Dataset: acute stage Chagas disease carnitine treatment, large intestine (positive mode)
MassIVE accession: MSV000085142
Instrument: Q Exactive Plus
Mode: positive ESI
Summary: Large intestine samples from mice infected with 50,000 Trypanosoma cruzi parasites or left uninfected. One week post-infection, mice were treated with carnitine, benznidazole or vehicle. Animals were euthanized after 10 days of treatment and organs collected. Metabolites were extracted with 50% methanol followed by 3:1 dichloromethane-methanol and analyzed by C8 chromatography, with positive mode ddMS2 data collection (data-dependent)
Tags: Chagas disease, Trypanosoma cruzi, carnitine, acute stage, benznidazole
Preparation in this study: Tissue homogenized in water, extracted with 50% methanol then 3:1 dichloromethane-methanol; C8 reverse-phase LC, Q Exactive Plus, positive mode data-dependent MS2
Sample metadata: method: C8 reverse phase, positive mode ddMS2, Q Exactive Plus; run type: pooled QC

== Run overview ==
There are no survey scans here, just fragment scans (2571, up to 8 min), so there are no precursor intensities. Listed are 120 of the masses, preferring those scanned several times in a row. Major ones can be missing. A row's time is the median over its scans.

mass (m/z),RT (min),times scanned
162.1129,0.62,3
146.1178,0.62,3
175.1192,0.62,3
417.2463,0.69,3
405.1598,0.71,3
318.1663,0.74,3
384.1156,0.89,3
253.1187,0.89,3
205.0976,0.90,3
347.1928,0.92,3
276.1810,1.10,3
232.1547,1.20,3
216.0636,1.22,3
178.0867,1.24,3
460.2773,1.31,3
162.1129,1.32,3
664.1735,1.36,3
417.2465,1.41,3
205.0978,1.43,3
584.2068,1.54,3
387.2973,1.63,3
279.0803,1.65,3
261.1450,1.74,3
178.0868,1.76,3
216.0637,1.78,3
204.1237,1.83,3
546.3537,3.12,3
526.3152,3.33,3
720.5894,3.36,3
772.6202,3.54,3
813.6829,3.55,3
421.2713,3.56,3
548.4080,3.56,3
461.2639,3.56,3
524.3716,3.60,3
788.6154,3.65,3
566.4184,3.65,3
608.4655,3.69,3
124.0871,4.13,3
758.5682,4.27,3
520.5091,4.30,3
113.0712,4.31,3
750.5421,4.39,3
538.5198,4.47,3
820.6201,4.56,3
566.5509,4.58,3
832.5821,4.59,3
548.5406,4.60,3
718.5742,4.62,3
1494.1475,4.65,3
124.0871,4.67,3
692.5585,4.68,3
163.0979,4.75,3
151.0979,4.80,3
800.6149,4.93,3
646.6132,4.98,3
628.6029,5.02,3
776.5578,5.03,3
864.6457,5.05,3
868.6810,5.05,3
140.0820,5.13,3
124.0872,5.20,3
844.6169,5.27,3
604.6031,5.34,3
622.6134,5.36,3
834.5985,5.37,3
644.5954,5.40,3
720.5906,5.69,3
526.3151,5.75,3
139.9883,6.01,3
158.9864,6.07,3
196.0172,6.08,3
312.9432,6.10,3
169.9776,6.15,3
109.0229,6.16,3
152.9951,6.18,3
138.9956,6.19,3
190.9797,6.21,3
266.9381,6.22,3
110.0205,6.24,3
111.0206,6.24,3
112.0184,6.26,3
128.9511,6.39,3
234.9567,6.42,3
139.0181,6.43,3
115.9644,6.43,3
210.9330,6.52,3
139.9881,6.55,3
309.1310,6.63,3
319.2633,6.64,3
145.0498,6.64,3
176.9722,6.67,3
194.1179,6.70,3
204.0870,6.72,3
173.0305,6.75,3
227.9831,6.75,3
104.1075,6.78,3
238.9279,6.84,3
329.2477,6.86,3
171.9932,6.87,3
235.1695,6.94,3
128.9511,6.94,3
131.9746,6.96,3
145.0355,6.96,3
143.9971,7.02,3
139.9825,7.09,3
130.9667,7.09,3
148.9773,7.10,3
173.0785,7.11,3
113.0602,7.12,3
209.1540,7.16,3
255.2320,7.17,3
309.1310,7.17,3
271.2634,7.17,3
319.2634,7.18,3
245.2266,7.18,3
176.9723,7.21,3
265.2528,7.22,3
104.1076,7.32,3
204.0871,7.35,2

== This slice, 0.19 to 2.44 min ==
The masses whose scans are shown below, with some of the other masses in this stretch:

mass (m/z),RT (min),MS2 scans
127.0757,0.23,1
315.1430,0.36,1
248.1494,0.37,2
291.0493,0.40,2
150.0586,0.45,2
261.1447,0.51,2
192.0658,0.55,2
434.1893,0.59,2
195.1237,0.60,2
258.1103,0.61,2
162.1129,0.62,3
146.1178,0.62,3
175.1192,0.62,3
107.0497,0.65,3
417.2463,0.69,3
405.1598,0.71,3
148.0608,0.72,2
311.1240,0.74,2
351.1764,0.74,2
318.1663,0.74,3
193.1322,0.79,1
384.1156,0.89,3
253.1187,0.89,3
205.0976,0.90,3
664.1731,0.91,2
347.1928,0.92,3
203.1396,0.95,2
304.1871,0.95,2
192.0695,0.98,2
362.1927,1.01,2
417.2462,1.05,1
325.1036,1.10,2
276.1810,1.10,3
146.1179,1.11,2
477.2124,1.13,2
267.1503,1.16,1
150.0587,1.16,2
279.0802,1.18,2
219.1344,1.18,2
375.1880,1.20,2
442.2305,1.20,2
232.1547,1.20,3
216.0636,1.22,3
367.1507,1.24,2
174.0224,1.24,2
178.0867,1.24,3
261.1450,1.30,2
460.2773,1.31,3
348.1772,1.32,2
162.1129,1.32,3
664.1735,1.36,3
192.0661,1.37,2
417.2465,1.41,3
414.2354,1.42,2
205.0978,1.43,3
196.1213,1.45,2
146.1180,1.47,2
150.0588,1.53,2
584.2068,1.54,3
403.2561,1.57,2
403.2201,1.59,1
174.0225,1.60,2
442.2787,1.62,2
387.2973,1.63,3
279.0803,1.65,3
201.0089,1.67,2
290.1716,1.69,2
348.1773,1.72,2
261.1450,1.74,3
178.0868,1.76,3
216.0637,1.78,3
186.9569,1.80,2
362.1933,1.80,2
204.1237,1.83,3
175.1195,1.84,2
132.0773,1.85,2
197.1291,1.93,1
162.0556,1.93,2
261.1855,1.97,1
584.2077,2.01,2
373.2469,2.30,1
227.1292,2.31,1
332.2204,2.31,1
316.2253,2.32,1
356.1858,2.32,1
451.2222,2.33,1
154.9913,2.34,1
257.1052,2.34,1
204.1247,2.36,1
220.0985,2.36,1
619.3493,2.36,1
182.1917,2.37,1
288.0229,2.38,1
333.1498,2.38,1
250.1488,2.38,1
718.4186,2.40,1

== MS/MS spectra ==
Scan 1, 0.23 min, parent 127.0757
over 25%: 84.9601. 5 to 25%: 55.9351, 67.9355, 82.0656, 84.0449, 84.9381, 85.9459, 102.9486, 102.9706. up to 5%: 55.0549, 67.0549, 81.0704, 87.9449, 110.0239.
Ion formula probably C7H11O2+. A better scan would help confirm this. Some main peaks are unassigned, so the spectrum may be mixed.

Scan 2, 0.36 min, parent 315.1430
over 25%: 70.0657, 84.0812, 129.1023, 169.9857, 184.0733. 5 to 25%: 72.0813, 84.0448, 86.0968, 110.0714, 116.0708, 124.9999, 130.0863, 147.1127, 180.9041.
Small ions: 147.1127 C6H15N2O2+, 116.0708 C5H10NO2+, 86.0968 C5H12N+, 84.0812 C5H10N+, 84.0448 C4H6NO+, 72.0813 C4H10N+, 70.0657 C4H8N+. Often a marker: 84.0812 (lysine or pipecolate immonium), 70.0657 (proline immonium); isomers are possible.

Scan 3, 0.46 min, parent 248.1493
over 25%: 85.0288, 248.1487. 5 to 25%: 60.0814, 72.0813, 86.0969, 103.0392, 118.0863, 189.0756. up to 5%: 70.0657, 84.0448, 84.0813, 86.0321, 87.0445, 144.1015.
[M+H]+ of CAR 4:0;O, C11H21NO5; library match, given at the level the spectrum supports. Only the carbons, unsaturation and extra oxygens of the chain are known.
Peak formulas, by exact mass:
m/z 248.1487 C11H22NO5+ (precursor)
m/z 189.0756 C8H13O5+
m/z 144.1015 C7H14NO2+
m/z 103.0392 C4H7O3+
m/z 85.0288 C4H5O2+
m/z 60.0814 C3H10N+

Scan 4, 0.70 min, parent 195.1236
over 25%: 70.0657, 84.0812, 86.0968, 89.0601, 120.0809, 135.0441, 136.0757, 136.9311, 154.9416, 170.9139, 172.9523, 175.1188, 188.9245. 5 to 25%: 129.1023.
Mass differences fit HF to 175.1188. Small ions: 120.0809 C8H10N+, 89.0601 C4H9O2+, 86.0968 C5H12N+, 84.0812 C5H10N+, 70.0657 C4H8N+. Often a marker: 120.0809 (phenylalanine immonium), 89.0601 (polyethylene glycol unit), 86.0968 (leucine or isoleucine immonium); isomers are possible.

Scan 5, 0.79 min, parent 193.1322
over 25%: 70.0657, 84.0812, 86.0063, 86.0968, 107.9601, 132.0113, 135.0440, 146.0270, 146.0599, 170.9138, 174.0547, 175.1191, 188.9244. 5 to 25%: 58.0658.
Small ions: 86.0968 C5H12N+, 84.0812 C5H10N+, 70.0657 C4H8N+, 58.0658 C3H8N+. Often a marker: 86.0968 (leucine or isoleucine immonium), 84.0812 (lysine or pipecolate immonium), 70.0657 (proline immonium); isomers are possible.

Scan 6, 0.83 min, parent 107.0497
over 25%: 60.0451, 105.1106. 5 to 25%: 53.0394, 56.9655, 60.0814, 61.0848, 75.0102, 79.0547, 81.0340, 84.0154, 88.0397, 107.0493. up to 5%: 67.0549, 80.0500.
Ion formula probably C7H7O+. May be an in-source fragment. Some main peaks are unassigned, so the spectrum may be mixed.

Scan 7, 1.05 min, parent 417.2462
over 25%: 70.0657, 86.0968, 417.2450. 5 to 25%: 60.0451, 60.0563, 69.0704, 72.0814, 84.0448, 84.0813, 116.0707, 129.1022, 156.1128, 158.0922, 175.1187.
C17H33N6O6+; most likely C17H32N6O6 as [M+H]+. No structure assigned. Estimated probability 0.99. Class: Polypeptides.
Peak formulas, by exact mass:
m/z 417.2450 C17H33N6O6+ (precursor)
m/z 175.1187 C6H15N4O2+
m/z 158.0922 C6H12N3O2+
m/z 156.1128 C7H14N3O+
m/z 129.1022 C6H13N2O+
m/z 116.0707 C5H10NO2+
m/z 86.0968 C5H12N+
m/z 84.0813 C5H10N+
m/z 84.0448 C4H6NO+
m/z 72.0814 C4H10N+
m/z 70.0657 C4H8N+
m/z 69.0704 C5H9+
m/z 60.0451 C2H6NO+

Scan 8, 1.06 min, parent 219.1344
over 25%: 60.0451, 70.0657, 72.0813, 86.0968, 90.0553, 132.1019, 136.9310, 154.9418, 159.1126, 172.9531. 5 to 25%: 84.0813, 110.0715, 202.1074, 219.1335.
C9H19N2O4+; most likely C9H18N2O4 as [M+H]+. No structure assigned. Estimated probability 0.94.
Chance of each structure for C9H18N2O4 [M+H]+:
Ser-Ile, CCC(C)C(NC(=O)C(N)CO)C(=O)O 0.08
Serylleucine, CC(C)CC(NC(=O)C(N)CO)C(=O)O 0.05
not listed 0.87
Peak formulas, by exact mass:
m/z 219.1335 C9H19N2O4+ (precursor)
m/z 202.1074 C9H16NO4+
m/z 159.1126 C7H15N2O2+
m/z 132.1019 C6H14NO2+
m/z 90.0553 C3H8NO2+
m/z 86.0968 C5H12N+
m/z 84.0813 C5H10N+
m/z 72.0813 C4H10N+
m/z 70.0657 C4H8N+
m/z 60.0451 C2H6NO+

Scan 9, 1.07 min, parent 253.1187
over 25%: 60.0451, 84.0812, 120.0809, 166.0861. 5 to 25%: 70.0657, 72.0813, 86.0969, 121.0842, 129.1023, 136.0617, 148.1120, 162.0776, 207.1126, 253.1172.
Level 3: C12H16N2O4 | [M+H]+ | Ser-phe or isomer | NC(CO)C(=O)NC(Cc1ccccc1)C(=O)O.
Peak formulas, by exact mass:
m/z 253.1172 C12H17N2O4+ (precursor)
m/z 207.1126 C11H15N2O2+
m/z 166.0861 C9H12NO2+
m/z 129.1023 C6H13N2O+
m/z 120.0809 C8H10N+
m/z 86.0969 C5H12N+
m/z 84.0812 C5H10N+
m/z 72.0813 C4H10N+
m/z 70.0657 C4H8N+
m/z 60.0451 C2H6NO+

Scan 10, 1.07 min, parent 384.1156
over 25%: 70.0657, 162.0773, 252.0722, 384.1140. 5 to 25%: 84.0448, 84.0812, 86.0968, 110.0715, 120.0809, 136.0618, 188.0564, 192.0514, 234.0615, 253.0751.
Tentative: S-N6-succinyladenosine (C14H17N5O8, [M+H]+), c1nc2c(NC(CC(=O)O)C(=O)O)ncnc2n1C1OC(CO)C(O)C1O, or a close isomer.
Peak formulas, by exact mass:
m/z 384.1140 C14H18N5O8+ (precursor)
m/z 136.0618 C5H6N5+

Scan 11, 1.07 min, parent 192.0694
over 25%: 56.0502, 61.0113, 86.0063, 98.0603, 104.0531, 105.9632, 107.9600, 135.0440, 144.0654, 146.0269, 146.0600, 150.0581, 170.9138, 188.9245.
[M+H]+ of C7H13NO3S: N-acetyl-dl-methionine, CSCCC(NC(C)=O)C(=O)O. Estimated probability 0.94. Class: Carboxylic acids and derivatives.
Chance of each structure for C7H13NO3S [M+H]+:
N-acetyl-dl-methionine, CSCCC(NC(C)=O)C(=O)O 0.94
not listed 0.06
Peak formulas, by exact mass:
m/z 150.0581 C5H12NO2S+
m/z 146.0269 C5H8NO2S+
m/z 144.0654 C6H10NO3+
m/z 104.0531 C4H10NS+
m/z 98.0603 C5H8NO+
m/z 86.0063 C3H4NS+
m/z 61.0113 C2H5S+
m/z 56.0502 C3H6N+

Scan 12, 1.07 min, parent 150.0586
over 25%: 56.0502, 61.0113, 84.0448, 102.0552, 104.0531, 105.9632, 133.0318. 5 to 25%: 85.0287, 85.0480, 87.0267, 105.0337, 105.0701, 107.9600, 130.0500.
Formula C5H11NO2S, ion [M+H]+. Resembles Methionine (CSCCC(N)C(=O)O) but not peak for peak; possibly an isomer.
Peak formulas, by exact mass:
m/z 133.0318 C5H9O2S+
m/z 104.0531 C4H10NS+
m/z 102.0552 C4H8NO2+
m/z 87.0267 C4H7S+
m/z 85.0287 C4H5O2+
m/z 84.0448 C4H6NO+
m/z 61.0113 C2H5S+
m/z 56.0502 C3H6N+

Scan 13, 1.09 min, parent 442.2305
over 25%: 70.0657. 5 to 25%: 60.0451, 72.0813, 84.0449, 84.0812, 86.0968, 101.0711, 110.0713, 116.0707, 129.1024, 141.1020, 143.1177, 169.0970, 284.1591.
C19H32N5O7+; most likely C19H31N5O7 as [M+H]+. No structure assigned. Estimated probability 0.94. Class: Polypeptides.
Peak formulas, by exact mass:
m/z 169.0970 C8H13N2O2+
m/z 143.1177 C7H15N2O+
m/z 141.1020 C7H13N2O+
m/z 129.1024 C6H13N2O+
m/z 116.0707 C5H10NO2+
m/z 110.0713 C5H8N3+
m/z 101.0711 C4H9N2O+
m/z 86.0968 C5H12N+
m/z 84.0812 C5H10N+
m/z 84.0449 C4H6NO+
m/z 72.0813 C4H10N+
m/z 70.0657 C4H8N+
m/z 60.0451 C2H6NO+

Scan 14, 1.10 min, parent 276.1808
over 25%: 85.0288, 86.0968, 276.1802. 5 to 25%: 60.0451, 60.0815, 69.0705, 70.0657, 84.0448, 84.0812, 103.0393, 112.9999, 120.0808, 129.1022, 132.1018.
CAR 6:0;O, C13H25NO5, [M+H]+; acylcarnitine by its class-specific fragments. Only the carbons, unsaturation and extra oxygens of the chain are known.
Peak formulas, by exact mass:
m/z 276.1802 C13H26NO5+ (precursor)
m/z 132.1018 C6H14NO2+
m/z 120.0808 C8H10N+
m/z 103.0393 C4H7O3+
m/z 86.0968 C5H12N+
m/z 85.0288 C4H5O2+
m/z 84.0812 C5H10N+
m/z 84.0448 C4H6NO+
m/z 70.0657 C4H8N+
m/z 69.0705 C5H9+
m/z 60.0815 C3H10N+
m/z 60.0451 C2H6NO+

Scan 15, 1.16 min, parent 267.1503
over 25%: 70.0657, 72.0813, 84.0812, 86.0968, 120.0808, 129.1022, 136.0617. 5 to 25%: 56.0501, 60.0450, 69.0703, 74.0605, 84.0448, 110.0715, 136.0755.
Small ions: 120.0808 C8H10N+, 86.0968 C5H12N+, 84.0812 C5H10N+, 84.0448 C4H6NO+, 74.0605 C3H8NO+, 72.0813 C4H10N+, 70.0657 C4H8N+, 69.0703 C5H9+, 60.0450 C2H6NO+, 56.0501 C3H6N+. Often a marker: 120.0808 (phenylalanine immonium), 86.0968 (leucine or isoleucine immonium), 84.0812 (lysine or pipecolate immonium); isomers are possible. Ranked ion formulas (unconfirmed): C17H19N2O+, score 0.12.

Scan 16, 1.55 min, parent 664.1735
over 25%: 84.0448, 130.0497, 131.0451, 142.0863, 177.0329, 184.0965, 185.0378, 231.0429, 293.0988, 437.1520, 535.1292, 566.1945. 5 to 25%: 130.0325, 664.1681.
Small ions: 130.0497 C5H8NO3+, 84.0448 C4H6NO+. Often a marker: 84.0448 (glutamate or glutamine fragment); isomers are possible.

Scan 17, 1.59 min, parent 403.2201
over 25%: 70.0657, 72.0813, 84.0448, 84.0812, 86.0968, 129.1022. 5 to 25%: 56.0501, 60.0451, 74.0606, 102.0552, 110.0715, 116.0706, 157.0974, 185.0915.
Small ions: 116.0706 C5H10NO2+, 102.0552 C4H8NO2+, 86.0968 C5H12N+, 84.0812 C5H10N+, 84.0448 C4H6NO+, 74.0606 C3H8NO+, 72.0813 C4H10N+, 70.0657 C4H8N+, 60.0451 C2H6NO+, 56.0501 C3H6N+. Often a marker: 86.0968 (leucine or isoleucine immonium), 84.0812 (lysine or pipecolate immonium), 84.0448 (glutamate or glutamine fragment); isomers are possible.

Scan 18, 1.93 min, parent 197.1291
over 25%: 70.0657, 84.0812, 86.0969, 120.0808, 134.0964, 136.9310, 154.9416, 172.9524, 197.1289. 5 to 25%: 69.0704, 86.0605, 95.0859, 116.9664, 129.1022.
Ion formula probably C10H17N2O2+. May be an in-source fragment. Estimated probability 0.84.
Peak formulas, by exact mass:
m/z 197.1289 C10H17N2O2+ (precursor)
m/z 134.0964 C9H12N+
m/z 129.1022 C6H13N2O+
m/z 120.0808 C8H10N+
m/z 95.0859 C7H11+
m/z 86.0969 C5H12N+
m/z 86.0605 C4H8NO+
m/z 84.0812 C5H10N+
m/z 70.0657 C4H8N+
m/z 69.0704 C5H9+

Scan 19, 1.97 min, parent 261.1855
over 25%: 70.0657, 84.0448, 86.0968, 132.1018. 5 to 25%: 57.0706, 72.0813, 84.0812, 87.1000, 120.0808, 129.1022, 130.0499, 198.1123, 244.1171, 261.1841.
Small ions: 86.0968 C5H12N+, 84.0812 C5H10N+, 72.0813 C4H10N+, 70.0657 C4H8N+, 57.0706 C4H9+. Often a marker: 86.0968 (leucine or isoleucine immonium), 84.0812 (lysine or pipecolate immonium), 70.0657 (proline immonium); isomers are possible.

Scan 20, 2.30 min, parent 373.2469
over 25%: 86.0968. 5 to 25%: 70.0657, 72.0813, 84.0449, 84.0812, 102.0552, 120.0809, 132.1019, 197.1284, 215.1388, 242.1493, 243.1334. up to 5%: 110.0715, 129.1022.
Tentatively Gln-Leu-Ile, CCC(C)C(NC(=O)C(CC(C)C)NC(=O)C(N)CCC(N)=O)C(=O)O or a related isomer (C17H32N4O5, [M+H]+). Estimated probability 0.51. Class: Carboxylic acids and derivatives.
Peak formulas, by exact mass:
m/z 243.1334 C11H19N2O4+
m/z 242.1493 C11H20N3O3+
m/z 215.1388 C10H19N2O3+
m/z 197.1284 C10H17N2O2+
m/z 132.1019 C6H14NO2+
m/z 129.1022 C6H13N2O+
m/z 120.0809 C8H10N+
m/z 110.0715 C5H8N3+
m/z 102.0552 C4H8NO2+
m/z 86.0968 C5H12N+
m/z 84.0812 C5H10N+
m/z 84.0449 C4H6NO+
m/z 72.0813 C4H10N+
m/z 70.0657 C4H8N+

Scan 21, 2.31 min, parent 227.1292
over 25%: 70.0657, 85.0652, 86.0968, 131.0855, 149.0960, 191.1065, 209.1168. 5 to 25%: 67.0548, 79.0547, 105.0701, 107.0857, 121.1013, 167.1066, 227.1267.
Small ions: 121.1013 C9H13+, 107.0857 C8H11+, 105.0701 C8H9+, 86.0968 C5H12N+, 85.0652 C5H9O+, 79.0547 C6H7+, 70.0657 C4H8N+, 67.0548 C5H7+. Often a marker: 86.0968 (leucine or isoleucine immonium), 70.0657 (proline immonium); isomers are possible.

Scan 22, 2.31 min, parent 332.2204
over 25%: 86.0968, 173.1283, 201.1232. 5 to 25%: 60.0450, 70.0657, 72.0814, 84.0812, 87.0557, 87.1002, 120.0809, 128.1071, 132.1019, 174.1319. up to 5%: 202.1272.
C15H30N3O5+; most likely C15H29N3O5 as [M+H]+. No structure assigned. Estimated probability 0.96. Class: Carboxylic acids and derivatives.
Chance of each structure for C15H29N3O5 [M+H]+:
Ser-Ile-Ile, CCC(C)C(NC(=O)C(NC(=O)C(N)CO)C(C)CC)C(=O)O 0.16
Ser-Ile-Leu, CCC(C)C(NC(=O)C(N)CO)C(=O)NC(CC(C)C)C(=O)O 0.10
Ser-Leu-Leu, CC(C)CC(NC(=O)C(CC(C)C)NC(=O)C(N)CO)C(=O)O 0.04
Ser-Leu-Ile, CCC(C)C(NC(=O)C(CC(C)C)NC(=O)C(N)CO)C(=O)O 0.04
not listed 0.66
Peak formulas, by exact mass:
m/z 201.1232 C9H17N2O3+
m/z 173.1283 C8H17N2O2+
m/z 132.1019 C6H14NO2+
m/z 128.1071 C7H14NO+
m/z 120.0809 C8H10N+
m/z 87.0557 C3H7N2O+
m/z 86.0968 C5H12N+
m/z 84.0812 C5H10N+
m/z 72.0814 C4H10N+
m/z 70.0657 C4H8N+
m/z 60.0450 C2H6NO+

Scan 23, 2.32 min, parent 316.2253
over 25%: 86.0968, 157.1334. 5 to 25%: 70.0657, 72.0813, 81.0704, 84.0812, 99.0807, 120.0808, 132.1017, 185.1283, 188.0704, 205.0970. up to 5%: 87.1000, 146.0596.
Tentatively Ala-Leu-Ile, CCC(C)C(NC(=O)C(CC(C)C)NC(=O)C(C)N)C(=O)O or a related isomer (C15H29N3O4, [M+H]+). Estimated probability 0.51.
Peak formulas, by exact mass:
m/z 185.1283 C9H17N2O2+
m/z 157.1334 C8H17N2O+
m/z 132.1017 C6H14NO2+
m/z 120.0808 C8H10N+
m/z 99.0807 C6H11O+
m/z 86.0968 C5H12N+
m/z 84.0812 C5H10N+
m/z 81.0704 C6H9+
m/z 72.0813 C4H10N+
m/z 70.0657 C4H8N+

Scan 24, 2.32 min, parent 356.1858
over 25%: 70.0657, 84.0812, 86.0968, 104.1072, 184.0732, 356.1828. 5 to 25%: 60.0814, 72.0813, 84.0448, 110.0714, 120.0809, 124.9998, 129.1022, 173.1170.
A weak lead: LPC 6:0, C14H30NO7P, [M+H]+. A better scan would help confirm this. Estimated probability 0.54.
Peak formulas, by exact mass:
m/z 356.1828 C14H31NO7P+ (precursor)
m/z 184.0732 C5H15NO4P+
m/z 173.1170 C9H17O3+
m/z 124.9998 C2H6O4P+
m/z 120.0809 C8H10N+
m/z 104.1072 C5H14NO+
m/z 86.0968 C5H12N+
m/z 84.0812 C5H10N+
m/z 84.0448 C4H6NO+
m/z 72.0813 C4H10N+
m/z 70.0657 C4H8N+
m/z 60.0814 C3H10N+

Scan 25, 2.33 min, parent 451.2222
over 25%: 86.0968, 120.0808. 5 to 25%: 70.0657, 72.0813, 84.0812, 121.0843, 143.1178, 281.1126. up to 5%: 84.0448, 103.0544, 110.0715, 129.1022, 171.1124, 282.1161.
Small ions: 120.0808 C8H10N+, 86.0968 C5H12N+, 84.0812 C5H10N+, 72.0813 C4H10N+, 70.0657 C4H8N+. Often a marker: 120.0808 (phenylalanine immonium), 70.0657 (proline immonium); isomers are possible.

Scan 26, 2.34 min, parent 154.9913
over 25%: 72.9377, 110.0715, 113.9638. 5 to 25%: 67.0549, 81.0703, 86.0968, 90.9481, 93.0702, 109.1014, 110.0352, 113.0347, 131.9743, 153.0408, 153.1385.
Probably not a sample metabolite as such: iron adduct ion, FeC4H7N2O+. Estimated probability 0.94.

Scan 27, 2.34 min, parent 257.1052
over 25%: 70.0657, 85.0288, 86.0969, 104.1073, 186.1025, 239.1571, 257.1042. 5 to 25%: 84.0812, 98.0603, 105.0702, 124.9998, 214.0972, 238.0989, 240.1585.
Small ions: 105.0702 C8H9+, 104.1073 C5H14NO+, 86.0969 C5H12N+, 85.0288 C4H5O2+, 84.0812 C5H10N+, 70.0657 C4H8N+. Often a marker: 104.1073 (choline), 84.0812 (lysine or pipecolate immonium), 70.0657 (proline immonium); isomers are possible.

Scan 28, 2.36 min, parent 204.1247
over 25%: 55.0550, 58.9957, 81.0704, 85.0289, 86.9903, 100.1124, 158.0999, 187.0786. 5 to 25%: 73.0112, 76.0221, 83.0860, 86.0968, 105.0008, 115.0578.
Ion formula probably C9H18NO4+.

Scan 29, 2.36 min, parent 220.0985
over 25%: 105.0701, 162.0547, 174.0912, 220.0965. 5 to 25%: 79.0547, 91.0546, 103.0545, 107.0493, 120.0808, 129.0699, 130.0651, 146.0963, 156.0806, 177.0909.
Ion formula probably C12H14NO3+. Estimated probability 0.84.
Peak formulas, by exact mass:
m/z 220.0965 C12H14NO3+ (precursor)
m/z 177.0909 C11H13O2+
m/z 174.0912 C11H12NO+
m/z 162.0547 C9H8NO2+
m/z 156.0806 C11H10N+
m/z 146.0963 C10H12N+
m/z 130.0651 C9H8N+
m/z 129.0699 C10H9+
m/z 120.0808 C8H10N+
m/z 107.0493 C7H7O+
m/z 105.0701 C8H9+
m/z 103.0545 C8H7+
m/z 91.0546 C7H7+
m/z 79.0547 C6H7+

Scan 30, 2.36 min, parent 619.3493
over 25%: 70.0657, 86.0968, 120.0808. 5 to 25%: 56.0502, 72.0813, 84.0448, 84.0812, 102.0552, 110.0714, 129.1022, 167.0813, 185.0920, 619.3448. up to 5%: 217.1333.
Ion formula probably C30H47N6O8+. Estimated probability 0.75.
Peak formulas, by exact mass:
m/z 619.3448 C30H47N6O8+ (precursor)
m/z 217.1333 C13H17N2O+
m/z 185.0920 C8H13N2O3+
m/z 167.0813 C8H11N2O2+
m/z 129.1022 C6H13N2O+
m/z 120.0808 C8H10N+
m/z 110.0714 C5H8N3+
m/z 102.0552 C4H8NO2+
m/z 86.0968 C5H12N+
m/z 84.0812 C5H10N+
m/z 84.0448 C4H6NO+
m/z 72.0813 C4H10N+
m/z 70.0657 C4H8N+
m/z 56.0502 C3H6N+

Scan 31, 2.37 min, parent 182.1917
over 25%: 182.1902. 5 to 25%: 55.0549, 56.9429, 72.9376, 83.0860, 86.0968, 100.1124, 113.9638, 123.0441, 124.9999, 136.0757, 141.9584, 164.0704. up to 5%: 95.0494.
Ion formula probably C12H24N+.

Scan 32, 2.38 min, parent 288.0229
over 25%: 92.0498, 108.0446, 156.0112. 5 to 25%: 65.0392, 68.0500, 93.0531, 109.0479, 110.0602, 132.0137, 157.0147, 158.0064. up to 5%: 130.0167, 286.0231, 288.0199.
Small ions: 68.0500 C4H6N+, 65.0392 C5H5+.

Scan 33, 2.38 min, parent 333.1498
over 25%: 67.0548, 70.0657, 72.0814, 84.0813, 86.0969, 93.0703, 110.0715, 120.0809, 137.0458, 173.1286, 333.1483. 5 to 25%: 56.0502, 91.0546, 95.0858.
Ion formula probably C14H25N2O5S+. A better scan would help confirm this. Estimated probability 0.60.
Peak formulas, by exact mass:
m/z 333.1483 C14H25N2O5S+ (precursor)
m/z 173.1286 C8H17N2O2+
m/z 120.0809 C8H10N+
m/z 95.0858 C7H11+
m/z 93.0703 C7H9+
m/z 91.0546 C7H7+
m/z 86.0969 C5H12N+
m/z 84.0813 C5H10N+
m/z 72.0814 C4H10N+
m/z 70.0657 C4H8N+
m/z 67.0548 C5H7+
m/z 56.0502 C3H6N+

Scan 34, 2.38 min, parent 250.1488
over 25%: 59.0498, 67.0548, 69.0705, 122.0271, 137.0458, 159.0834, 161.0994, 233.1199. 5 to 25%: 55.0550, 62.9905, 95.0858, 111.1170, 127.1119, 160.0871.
C11H24NO3S+; most likely C11H23NO3S as [M+H]+. No structure assigned. Estimated probability 0.89. Class: Carboxylic acids and derivatives.
Chance of each structure for C11H23NO3S [M+H]+:
2-amino-3-(8-hydroxyoctylsulfanyl)propanoic acid, NC(CSCCCCCCCCO)C(=O)O 0.12
CCCCCC(O)CCSCC(N)C(=O)O (in silico) 0.05
CCCCCCC(O)CSCC(N)C(=O)O (in silico) 0.03
not listed 0.80
Peak formulas, by exact mass:
m/z 233.1199 C11H21O3S+
m/z 161.0994 C8H17OS+
m/z 159.0834 C8H15OS+
m/z 127.1119 C8H15O+
m/z 122.0271 C3H8NO2S+
m/z 111.1170 C8H15+
m/z 95.0858 C7H11+
m/z 69.0705 C5H9+
m/z 67.0548 C5H7+
m/z 62.9905 CH3OS+
m/z 59.0498 C3H7O+
m/z 55.0550 C4H7+

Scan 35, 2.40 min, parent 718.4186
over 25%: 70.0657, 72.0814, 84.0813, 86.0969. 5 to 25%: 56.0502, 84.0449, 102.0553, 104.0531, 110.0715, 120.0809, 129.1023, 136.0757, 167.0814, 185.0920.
Ion formula probably C35H56N7O9+. A better scan would help confirm this. Estimated probability 0.71.
Peak formulas, by exact mass:
m/z 185.0920 C8H13N2O3+
m/z 167.0814 C8H11N2O2+
m/z 136.0757 C8H10NO+
m/z 129.1023 C6H13N2O+
m/z 120.0809 C8H10N+
m/z 110.0715 C5H8N3+
m/z 102.0553 C4H8NO2+
m/z 86.0969 C5H12N+
m/z 84.0813 C5H10N+
m/z 84.0449 C4H6NO+
m/z 72.0814 C4H10N+
m/z 70.0657 C4H8N+
m/z 56.0502 C3H6N+

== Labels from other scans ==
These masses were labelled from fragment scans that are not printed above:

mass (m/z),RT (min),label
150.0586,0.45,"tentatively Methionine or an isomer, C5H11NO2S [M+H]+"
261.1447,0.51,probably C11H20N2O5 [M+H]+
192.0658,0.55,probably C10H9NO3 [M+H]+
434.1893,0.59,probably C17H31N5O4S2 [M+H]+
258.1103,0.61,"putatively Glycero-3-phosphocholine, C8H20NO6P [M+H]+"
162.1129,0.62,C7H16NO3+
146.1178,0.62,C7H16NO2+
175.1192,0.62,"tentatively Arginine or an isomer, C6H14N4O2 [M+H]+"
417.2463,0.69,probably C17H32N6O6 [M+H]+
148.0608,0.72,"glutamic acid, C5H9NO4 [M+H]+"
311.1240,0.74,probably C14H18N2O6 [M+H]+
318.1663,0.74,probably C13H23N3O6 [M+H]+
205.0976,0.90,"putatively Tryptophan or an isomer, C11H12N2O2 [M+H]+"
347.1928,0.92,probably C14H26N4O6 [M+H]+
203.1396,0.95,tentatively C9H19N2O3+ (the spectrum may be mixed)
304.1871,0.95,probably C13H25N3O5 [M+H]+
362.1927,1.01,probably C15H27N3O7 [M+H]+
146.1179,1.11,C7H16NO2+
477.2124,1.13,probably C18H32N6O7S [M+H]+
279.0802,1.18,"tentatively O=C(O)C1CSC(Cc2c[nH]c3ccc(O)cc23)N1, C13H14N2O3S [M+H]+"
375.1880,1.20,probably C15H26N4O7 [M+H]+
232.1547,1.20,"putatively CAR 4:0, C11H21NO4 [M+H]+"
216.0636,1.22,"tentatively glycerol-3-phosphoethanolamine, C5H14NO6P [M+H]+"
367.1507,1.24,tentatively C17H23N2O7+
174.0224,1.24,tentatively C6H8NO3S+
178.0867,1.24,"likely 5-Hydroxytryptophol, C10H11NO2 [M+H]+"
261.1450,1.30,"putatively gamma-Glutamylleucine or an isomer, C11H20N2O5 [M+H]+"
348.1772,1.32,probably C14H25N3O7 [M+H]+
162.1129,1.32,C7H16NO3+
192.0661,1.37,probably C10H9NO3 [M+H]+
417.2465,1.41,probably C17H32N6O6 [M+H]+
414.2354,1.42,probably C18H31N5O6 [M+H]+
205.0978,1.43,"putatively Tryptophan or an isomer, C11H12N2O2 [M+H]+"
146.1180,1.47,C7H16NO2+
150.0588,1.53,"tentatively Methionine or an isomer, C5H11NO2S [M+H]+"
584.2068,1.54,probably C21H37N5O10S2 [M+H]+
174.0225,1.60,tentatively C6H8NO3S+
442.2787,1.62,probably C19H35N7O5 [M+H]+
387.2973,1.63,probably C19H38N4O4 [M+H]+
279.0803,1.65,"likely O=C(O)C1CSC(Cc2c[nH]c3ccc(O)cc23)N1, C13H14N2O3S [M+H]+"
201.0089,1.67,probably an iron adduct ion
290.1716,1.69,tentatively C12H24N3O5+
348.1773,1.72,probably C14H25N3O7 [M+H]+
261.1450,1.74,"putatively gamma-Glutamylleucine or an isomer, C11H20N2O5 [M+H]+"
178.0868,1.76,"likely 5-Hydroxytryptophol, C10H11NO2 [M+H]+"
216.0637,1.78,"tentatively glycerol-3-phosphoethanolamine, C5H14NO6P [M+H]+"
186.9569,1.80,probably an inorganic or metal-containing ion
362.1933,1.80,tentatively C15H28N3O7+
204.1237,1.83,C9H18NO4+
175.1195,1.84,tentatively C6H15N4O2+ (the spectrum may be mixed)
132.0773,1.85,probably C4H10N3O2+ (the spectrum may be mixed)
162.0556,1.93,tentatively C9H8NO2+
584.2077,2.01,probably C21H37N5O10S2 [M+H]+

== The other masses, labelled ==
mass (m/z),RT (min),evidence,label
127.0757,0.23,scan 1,tentatively C7H11O2+ (the spectrum may be mixed)
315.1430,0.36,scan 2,no label
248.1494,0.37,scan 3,"putatively CAR 4:0;O, C11H21NO5 [M+H]+"
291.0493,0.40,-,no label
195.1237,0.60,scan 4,no label
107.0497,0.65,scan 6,tentatively C7H7O+ (the spectrum may be mixed)
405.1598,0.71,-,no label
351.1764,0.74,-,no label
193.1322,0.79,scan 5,no label
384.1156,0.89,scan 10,"tentatively S-N6-succinyladenosine or an isomer, C14H17N5O8 [M+H]+"
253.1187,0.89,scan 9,"tentatively Ser-phe or an isomer, C12H16N2O4 [M+H]+"
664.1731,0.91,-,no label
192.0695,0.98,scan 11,"N-acetyl-dl-methionine, C7H13NO3S [M+H]+"
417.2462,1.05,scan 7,probably C17H32N6O6 [M+H]+
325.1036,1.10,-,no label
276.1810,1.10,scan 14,"CAR 6:0;O, C13H25NO5 [M+H]+"
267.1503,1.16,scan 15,no label
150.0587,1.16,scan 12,"tentatively Methionine or an isomer, C5H11NO2S [M+H]+"
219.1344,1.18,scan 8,probably C9H18N2O4 [M+H]+
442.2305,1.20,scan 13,probably C19H31N5O7 [M+H]+
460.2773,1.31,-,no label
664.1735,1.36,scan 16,no label
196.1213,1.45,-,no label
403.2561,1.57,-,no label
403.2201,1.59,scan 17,no label
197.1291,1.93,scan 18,tentatively C10H17N2O2+
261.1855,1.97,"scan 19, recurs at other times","no label (perhaps background, or a peak's tail)"
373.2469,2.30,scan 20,"tentatively Gln-Leu-Ile or an isomer, C17H32N4O5 [M+H]+"
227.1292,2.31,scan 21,no label
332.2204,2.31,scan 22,probably C15H29N3O5 [M+H]+
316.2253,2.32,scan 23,"tentatively Ala-Leu-Ile or an isomer, C15H29N3O4 [M+H]+"
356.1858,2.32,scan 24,"tentatively LPC 6:0, C14H30NO7P [M+H]+"
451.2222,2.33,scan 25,no label
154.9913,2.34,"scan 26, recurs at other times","probably an iron adduct ion (perhaps background, or a peak's tail)"
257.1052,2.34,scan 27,no label
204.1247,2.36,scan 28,tentatively C9H18NO4+
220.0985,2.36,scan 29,tentatively C12H14NO3+
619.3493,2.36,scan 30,tentatively C30H47N6O8+
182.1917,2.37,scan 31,tentatively C12H24N+
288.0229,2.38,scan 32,no label
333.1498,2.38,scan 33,tentatively C14H25N2O5S+
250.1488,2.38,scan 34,probably C11H23NO3S [M+H]+
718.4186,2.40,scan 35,tentatively C35H56N7O9+